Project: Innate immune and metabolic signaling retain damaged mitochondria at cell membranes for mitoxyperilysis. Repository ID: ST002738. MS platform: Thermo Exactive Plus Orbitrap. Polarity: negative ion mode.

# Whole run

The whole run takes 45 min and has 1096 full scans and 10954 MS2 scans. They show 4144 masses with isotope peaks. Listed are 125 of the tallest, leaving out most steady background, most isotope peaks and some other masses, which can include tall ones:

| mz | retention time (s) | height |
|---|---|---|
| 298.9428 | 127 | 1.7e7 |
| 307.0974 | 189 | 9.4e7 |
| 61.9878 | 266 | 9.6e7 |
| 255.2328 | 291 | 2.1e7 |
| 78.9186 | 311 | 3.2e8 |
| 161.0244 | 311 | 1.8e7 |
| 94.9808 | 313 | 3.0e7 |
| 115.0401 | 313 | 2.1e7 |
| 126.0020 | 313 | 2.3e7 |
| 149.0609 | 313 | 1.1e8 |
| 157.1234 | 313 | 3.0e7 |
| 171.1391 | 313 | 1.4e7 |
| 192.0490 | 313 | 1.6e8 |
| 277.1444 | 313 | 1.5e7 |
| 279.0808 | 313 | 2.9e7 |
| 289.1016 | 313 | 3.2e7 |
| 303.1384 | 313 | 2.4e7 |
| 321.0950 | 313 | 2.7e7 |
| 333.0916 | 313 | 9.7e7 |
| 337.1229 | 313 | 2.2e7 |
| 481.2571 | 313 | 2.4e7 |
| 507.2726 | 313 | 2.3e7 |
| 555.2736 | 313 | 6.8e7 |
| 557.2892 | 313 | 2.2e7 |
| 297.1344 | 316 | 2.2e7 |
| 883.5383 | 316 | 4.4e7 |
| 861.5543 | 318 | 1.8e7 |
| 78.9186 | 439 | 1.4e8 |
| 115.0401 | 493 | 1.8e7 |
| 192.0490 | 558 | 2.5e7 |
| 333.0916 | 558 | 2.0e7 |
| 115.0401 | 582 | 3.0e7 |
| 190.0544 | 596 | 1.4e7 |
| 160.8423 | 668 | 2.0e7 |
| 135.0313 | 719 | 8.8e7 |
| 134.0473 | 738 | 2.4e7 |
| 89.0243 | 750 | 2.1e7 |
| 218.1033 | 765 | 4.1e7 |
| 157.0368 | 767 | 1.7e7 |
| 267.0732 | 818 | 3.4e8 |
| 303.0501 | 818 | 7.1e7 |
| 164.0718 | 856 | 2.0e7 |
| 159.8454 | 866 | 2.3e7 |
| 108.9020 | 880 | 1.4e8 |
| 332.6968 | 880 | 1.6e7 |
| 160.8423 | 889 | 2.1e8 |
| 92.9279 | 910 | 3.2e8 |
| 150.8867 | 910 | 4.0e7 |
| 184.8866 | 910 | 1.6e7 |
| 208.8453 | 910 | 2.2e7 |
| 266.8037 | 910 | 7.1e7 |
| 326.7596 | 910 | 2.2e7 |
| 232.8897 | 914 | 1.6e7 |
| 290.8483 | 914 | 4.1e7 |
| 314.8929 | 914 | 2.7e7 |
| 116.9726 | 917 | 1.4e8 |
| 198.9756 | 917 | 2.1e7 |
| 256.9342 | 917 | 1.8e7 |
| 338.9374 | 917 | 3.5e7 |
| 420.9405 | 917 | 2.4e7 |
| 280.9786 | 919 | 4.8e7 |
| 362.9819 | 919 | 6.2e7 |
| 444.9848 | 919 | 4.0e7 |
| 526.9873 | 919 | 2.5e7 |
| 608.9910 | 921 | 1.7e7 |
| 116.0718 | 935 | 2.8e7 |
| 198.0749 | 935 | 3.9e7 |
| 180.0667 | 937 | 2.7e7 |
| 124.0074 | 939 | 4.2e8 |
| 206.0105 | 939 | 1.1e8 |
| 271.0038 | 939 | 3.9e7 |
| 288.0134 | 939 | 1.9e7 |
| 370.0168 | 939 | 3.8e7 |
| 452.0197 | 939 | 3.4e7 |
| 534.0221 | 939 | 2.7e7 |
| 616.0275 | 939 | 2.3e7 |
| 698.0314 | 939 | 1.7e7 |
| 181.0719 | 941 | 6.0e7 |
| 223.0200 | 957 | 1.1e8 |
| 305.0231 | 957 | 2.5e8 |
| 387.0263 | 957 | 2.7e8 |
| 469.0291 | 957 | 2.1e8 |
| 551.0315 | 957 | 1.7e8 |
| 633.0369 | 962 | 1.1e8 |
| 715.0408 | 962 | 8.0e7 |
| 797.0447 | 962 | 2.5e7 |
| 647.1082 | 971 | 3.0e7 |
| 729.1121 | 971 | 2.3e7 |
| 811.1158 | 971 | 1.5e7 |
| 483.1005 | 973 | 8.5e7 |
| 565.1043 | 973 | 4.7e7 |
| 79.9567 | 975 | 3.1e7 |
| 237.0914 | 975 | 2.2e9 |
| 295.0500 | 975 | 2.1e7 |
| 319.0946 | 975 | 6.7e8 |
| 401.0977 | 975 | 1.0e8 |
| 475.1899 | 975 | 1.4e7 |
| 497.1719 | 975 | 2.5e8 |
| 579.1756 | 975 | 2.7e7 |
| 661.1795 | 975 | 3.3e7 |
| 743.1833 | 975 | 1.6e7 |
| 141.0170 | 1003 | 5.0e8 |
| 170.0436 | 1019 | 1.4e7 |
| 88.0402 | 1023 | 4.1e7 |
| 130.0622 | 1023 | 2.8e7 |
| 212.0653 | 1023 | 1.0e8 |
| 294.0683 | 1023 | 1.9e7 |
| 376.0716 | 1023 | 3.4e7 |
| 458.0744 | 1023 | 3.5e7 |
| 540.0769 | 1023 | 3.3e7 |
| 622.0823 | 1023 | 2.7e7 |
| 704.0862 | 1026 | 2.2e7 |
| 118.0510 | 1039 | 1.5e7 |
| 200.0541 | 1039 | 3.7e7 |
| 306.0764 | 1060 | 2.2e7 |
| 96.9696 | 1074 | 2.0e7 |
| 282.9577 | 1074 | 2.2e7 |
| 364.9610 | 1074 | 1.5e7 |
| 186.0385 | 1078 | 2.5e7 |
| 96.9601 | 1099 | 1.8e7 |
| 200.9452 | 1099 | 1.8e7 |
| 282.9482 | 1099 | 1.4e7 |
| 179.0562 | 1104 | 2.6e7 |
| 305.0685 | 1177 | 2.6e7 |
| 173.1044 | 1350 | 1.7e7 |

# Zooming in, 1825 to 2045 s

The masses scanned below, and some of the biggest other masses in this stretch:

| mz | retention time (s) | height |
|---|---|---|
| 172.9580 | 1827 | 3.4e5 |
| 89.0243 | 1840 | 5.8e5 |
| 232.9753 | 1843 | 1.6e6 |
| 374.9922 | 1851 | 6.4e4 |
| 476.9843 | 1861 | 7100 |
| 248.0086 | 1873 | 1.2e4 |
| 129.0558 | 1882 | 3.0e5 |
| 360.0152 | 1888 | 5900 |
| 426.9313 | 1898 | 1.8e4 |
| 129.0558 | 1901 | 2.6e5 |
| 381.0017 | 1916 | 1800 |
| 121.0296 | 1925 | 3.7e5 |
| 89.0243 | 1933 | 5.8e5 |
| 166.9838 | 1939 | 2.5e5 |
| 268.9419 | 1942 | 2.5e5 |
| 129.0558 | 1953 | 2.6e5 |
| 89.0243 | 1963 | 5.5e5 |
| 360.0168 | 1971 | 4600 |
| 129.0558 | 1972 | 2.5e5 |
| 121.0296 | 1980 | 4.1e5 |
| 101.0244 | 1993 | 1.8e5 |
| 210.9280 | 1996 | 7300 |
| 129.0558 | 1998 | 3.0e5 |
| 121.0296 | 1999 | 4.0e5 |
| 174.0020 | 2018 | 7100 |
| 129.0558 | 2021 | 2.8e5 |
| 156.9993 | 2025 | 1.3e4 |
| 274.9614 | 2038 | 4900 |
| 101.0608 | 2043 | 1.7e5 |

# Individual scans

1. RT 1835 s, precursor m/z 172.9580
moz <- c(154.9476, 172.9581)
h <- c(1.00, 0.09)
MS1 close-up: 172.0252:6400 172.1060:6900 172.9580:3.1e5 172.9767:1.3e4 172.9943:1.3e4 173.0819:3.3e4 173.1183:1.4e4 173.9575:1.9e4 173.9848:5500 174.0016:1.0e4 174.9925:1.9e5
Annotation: Likely inorganic or metal-containing ion. Confidence 0.80.

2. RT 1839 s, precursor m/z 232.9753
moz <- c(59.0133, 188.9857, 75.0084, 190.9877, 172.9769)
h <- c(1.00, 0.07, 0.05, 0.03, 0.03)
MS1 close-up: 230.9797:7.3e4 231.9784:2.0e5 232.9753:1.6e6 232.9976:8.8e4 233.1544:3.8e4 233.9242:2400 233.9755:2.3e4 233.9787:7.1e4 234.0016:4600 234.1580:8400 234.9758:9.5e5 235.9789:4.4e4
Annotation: Low-mass fragments fit 75.0084 C2H3O3-, 59.0133 C2H3O2-. Tentative formulas, best first: C7H5O7S- 0.25. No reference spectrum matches.

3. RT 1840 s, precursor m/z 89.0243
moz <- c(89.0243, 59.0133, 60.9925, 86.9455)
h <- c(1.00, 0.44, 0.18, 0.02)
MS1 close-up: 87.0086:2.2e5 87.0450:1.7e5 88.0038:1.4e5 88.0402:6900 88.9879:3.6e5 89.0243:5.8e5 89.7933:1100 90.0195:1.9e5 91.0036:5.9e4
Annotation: Losses from the precursor: C2H4 to 60.9925, CH2O to 59.0133. Best ion formula, uncertain: C3H5O3-. Confidence 0.76.

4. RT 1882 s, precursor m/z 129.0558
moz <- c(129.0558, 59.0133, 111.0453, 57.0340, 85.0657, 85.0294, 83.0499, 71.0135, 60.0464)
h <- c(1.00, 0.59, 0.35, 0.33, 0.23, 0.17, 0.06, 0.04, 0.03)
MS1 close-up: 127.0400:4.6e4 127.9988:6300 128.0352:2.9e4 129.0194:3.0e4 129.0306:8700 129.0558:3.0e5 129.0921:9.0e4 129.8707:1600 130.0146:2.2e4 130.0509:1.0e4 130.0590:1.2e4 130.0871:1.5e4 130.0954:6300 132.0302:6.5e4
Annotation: The ion is C6H9O3-. Confidence 1.00.

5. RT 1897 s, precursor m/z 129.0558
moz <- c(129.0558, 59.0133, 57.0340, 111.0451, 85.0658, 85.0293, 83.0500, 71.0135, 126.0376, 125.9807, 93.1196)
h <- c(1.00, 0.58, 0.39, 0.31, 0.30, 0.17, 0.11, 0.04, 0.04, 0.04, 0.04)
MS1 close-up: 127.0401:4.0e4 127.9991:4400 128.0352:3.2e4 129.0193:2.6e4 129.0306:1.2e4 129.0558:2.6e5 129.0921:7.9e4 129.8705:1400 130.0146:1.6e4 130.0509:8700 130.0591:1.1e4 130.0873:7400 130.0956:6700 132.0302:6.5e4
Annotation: The ion is C6H9O3-. Confidence 1.00.

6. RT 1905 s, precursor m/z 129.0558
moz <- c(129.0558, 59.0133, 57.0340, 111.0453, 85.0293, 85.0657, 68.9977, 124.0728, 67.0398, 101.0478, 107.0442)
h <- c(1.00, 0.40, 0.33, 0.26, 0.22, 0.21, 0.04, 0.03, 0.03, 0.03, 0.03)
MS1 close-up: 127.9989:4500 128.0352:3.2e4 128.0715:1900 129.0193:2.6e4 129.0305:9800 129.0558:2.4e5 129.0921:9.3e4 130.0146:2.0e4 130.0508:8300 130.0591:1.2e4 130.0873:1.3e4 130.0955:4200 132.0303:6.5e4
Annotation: The ion is C6H9O3-. Confidence 1.00.

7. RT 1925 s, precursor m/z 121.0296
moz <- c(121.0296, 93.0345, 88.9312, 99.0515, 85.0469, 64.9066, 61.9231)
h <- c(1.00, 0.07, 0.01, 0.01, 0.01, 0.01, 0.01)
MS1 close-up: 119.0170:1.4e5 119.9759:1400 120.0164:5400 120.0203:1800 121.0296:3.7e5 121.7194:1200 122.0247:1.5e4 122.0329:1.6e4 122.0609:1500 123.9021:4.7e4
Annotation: Ion C7H5O2-, likely [M-H]- of C7H6O2; structure open. Confidence 0.98.

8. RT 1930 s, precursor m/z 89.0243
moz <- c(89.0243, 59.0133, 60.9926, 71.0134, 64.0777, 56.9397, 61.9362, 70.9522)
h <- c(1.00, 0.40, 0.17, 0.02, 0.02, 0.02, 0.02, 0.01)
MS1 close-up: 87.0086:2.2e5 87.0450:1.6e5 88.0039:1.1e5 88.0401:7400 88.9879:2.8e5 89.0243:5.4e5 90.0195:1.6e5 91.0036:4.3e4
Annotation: Ion C3H5O3-, likely [M-H]- of C3H6O3; structure open. Confidence 0.89.
Chance of each structure for C3H6O3 [M-H]-: 3-hydroxypropionic acid, O=C(O)CCO (0.49); Dihydroxyacetone, O=C(CO)CO (0.14); oxetane-2,2-diol, OC1(O)CCO1 (0.03); not listed (0.34)

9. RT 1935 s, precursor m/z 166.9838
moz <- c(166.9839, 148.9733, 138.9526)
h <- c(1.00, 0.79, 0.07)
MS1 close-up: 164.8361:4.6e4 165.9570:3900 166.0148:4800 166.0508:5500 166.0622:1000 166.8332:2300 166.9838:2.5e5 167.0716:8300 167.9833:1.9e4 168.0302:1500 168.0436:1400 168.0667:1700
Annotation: Likely inorganic or metal-containing ion. Confidence 0.65.

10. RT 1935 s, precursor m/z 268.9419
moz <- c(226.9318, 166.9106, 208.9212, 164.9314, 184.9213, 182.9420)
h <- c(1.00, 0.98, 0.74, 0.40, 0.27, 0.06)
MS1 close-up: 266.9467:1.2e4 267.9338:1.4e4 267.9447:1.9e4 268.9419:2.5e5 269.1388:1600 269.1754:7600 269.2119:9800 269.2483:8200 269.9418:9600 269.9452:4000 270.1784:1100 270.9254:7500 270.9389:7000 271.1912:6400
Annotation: Likely inorganic or metal-containing ion. Confidence 0.80.

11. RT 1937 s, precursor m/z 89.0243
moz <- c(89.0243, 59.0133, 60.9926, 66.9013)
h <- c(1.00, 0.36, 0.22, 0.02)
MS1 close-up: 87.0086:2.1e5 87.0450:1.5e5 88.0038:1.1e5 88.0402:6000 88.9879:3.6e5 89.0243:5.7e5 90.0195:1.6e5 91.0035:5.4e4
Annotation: Losses from the precursor: C2H4 to 60.9926, CH2O to 59.0133. Best ion formula, uncertain: C3H5O3-. Confidence 0.52.

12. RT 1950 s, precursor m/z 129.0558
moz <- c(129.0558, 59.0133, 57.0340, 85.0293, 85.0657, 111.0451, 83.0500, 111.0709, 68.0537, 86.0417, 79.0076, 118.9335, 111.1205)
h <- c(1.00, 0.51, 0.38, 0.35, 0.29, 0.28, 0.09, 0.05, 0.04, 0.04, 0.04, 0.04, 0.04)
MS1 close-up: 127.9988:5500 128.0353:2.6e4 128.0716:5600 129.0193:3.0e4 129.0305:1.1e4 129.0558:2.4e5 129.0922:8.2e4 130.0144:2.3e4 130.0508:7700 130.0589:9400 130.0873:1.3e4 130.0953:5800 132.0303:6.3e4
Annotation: The ion is C6H9O3-. Confidence 1.00.

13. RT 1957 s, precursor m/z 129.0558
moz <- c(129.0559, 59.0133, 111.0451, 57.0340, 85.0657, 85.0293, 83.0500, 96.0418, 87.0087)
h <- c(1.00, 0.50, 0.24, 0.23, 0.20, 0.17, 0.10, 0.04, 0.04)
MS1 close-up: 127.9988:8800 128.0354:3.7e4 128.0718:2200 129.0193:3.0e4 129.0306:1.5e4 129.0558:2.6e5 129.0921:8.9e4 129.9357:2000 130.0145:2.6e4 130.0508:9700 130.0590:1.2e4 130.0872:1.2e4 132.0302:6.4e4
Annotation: The ion is C6H9O3-. Confidence 1.00.

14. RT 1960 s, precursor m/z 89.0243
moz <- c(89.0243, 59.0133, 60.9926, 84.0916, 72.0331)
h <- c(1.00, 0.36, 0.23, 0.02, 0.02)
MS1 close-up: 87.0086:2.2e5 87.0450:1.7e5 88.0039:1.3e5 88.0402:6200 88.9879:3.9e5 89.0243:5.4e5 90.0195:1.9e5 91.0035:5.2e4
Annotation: Ion C3H5O3-, likely [M-H]- of C3H6O3; structure open. Confidence 0.97.
Chance of each structure for C3H6O3 [M-H]-: 3-hydroxypropionic acid, O=C(O)CCO (0.08); oxetane-2,2-diol, OC1(O)CCO1 (0.05); Dihydroxyacetone, O=C(CO)CO (0.05); 3-(hydroxymethyl)oxiran-2-ol, OCC1OC1O (0.03); not listed (0.79)

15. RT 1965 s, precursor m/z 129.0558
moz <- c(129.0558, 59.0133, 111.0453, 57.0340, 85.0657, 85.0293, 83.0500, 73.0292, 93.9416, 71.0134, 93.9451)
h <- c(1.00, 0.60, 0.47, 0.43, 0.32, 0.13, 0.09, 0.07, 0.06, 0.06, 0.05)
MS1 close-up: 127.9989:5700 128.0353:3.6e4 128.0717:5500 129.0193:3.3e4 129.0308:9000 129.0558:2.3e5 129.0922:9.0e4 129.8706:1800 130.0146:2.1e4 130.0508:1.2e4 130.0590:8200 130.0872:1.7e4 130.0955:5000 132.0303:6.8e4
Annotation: The ion is C6H9O3-. Confidence 1.00.

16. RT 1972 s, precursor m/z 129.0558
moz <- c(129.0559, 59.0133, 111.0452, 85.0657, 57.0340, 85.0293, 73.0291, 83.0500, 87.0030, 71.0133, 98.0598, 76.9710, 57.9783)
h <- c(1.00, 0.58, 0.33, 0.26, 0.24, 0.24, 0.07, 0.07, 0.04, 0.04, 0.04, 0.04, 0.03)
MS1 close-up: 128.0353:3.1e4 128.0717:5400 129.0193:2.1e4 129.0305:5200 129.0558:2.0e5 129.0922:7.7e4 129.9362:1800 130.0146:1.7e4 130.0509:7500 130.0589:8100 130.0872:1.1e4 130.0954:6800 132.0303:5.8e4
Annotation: The ion is C6H9O3-. Confidence 1.00.

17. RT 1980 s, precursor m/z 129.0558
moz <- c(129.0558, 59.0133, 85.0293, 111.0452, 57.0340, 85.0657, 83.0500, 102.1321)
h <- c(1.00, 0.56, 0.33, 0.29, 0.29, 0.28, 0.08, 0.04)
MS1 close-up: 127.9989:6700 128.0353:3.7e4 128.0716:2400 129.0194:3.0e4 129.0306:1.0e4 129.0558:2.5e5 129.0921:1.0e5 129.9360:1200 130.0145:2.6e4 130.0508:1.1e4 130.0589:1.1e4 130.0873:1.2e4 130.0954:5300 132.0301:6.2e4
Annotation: The ion is C6H9O3-. Confidence 1.00.

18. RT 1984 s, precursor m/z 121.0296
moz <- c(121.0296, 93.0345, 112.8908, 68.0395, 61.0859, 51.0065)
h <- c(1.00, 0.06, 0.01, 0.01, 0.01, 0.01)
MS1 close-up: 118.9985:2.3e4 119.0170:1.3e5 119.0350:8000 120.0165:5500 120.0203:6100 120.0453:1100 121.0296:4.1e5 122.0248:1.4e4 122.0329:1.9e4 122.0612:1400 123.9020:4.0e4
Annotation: Ion C7H5O2-, likely [M-H]- of C7H6O2; structure open. Confidence 0.94.

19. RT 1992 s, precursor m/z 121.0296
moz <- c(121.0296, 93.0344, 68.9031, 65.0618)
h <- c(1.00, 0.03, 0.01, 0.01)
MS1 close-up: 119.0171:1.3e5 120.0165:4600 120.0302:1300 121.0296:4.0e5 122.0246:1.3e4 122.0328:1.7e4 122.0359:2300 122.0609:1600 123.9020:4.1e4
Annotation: Ion C7H5O2-, likely [M-H]- of C7H6O2; structure open. Confidence 0.94.

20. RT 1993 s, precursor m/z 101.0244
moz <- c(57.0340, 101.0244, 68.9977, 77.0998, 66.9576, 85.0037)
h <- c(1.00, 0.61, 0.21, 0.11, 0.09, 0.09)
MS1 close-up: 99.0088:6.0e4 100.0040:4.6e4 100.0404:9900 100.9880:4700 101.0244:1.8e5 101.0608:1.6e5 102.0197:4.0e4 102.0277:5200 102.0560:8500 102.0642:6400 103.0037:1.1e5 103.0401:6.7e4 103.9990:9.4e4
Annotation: Losses from the precursor: CH4O to 68.9977, CO2 to 57.0340. Ion C4H5O3-, likely [M-H]- of C4H6O3; structure open. Confidence 0.83.
Chance of each structure for C4H6O3 [M-H]-: Acetoacetic acid, CC(=O)CC(=O)O (0.28); Succinic acid semialdehyde, O=CCCC(=O)O (0.08); 3-hydroxybut-3-enoic Acid, C=C(O)CC(=O)O (0.06); not listed (0.58)

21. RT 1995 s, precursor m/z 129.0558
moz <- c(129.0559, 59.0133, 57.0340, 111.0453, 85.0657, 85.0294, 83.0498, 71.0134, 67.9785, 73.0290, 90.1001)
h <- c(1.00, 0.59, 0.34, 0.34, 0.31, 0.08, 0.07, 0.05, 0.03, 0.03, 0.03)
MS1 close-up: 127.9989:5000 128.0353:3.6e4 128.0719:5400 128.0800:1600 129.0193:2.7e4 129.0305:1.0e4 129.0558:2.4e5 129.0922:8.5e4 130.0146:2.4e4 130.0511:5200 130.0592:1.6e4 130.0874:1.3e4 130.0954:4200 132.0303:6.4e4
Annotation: The ion is C6H9O3-. Confidence 1.00.

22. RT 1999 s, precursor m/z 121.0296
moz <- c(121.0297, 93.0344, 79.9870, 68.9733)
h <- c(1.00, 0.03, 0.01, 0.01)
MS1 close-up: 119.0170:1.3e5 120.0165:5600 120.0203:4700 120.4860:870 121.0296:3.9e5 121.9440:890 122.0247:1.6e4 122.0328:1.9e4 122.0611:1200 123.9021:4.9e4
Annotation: Ion C7H5O2-, likely [M-H]- of C7H6O2; structure open. Confidence 0.91.

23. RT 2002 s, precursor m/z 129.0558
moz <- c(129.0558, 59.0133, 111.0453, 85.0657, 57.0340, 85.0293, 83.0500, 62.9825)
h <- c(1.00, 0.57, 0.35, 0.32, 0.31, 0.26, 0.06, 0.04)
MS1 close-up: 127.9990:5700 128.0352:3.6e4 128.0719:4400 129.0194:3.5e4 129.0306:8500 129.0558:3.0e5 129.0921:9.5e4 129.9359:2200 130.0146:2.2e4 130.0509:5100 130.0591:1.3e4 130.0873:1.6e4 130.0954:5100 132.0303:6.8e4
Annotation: The ion is C6H9O3-. Confidence 1.00.

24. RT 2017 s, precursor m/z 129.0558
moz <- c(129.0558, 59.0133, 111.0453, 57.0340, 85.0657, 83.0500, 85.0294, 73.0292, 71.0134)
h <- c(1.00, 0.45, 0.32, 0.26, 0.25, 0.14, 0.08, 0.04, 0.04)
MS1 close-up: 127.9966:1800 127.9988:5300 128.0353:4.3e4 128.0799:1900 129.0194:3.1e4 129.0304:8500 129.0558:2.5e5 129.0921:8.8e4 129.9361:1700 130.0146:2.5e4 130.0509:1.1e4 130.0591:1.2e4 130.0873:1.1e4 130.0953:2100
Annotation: The ion is C6H9O3-. Confidence 1.00.

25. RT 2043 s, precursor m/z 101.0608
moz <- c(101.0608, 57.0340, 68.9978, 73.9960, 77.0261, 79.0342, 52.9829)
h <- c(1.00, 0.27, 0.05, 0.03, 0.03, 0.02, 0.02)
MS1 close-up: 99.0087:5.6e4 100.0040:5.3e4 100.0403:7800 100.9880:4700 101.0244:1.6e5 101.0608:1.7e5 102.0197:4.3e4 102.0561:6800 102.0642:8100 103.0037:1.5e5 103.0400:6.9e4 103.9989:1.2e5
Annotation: Ion C5H9O2-, likely [M-H]- of C5H10O2; structure open. Confidence 0.95.
Chance of each structure for C5H10O2 [M-H]-: isovalerate, CC(C)CC(=O)O (0.42); 2-methylbutanoate, CCC(C)C(=O)O (0.09); 2-(hydroxymethyl)-2-methylcyclopropan-1-ol, CC1(CO)CC1O (0.03); not listed (0.46)

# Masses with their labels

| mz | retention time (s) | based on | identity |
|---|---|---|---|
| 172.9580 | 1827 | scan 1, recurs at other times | probably an inorganic or metal-containing ion (perhaps background, or a peak's tail) |
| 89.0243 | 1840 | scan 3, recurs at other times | tentatively C3H5O3- (perhaps background, or a peak's tail) |
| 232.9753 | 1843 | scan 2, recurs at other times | unknown (perhaps background, or a peak's tail) |
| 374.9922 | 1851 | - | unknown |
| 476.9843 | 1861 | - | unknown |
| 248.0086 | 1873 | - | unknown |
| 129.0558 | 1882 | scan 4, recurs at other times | C6H9O3- (perhaps background, or a peak's tail) |
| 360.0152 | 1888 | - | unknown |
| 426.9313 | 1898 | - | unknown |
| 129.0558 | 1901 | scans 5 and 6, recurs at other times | C6H9O3- (perhaps background, or a peak's tail) |
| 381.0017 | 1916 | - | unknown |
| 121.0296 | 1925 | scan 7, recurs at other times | probably C7H6O2 [M-H]- (perhaps background, or a peak's tail) |
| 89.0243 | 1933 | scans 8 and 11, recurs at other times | probably C3H6O3 [M-H]- (perhaps background, or a peak's tail) |
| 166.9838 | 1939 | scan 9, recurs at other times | probably an inorganic or metal-containing ion (perhaps background, or a peak's tail) |
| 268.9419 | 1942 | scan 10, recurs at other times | probably an inorganic or metal-containing ion (perhaps background, or a peak's tail) |
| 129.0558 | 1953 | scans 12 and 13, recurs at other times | C6H9O3- (perhaps background, or a peak's tail) |
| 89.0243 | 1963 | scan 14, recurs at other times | probably C3H6O3 [M-H]- (perhaps background, or a peak's tail) |
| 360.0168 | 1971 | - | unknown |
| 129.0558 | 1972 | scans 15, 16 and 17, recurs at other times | C6H9O3- (perhaps background, or a peak's tail) |
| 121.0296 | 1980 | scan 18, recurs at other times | probably C7H6O2 [M-H]- (perhaps background, or a peak's tail) |
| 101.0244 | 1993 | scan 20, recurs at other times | probably C4H6O3 [M-H]- (perhaps background, or a peak's tail) |
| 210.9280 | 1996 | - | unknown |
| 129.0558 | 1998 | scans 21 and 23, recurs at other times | C6H9O3- (perhaps background, or a peak's tail) |
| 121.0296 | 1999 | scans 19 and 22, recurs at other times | probably C7H6O2 [M-H]- (perhaps background, or a peak's tail) |
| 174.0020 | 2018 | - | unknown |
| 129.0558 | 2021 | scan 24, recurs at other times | C6H9O3- (perhaps background, or a peak's tail) |
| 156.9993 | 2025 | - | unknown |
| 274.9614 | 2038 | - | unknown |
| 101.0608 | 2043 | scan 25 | probably C5H10O2 [M-H]- |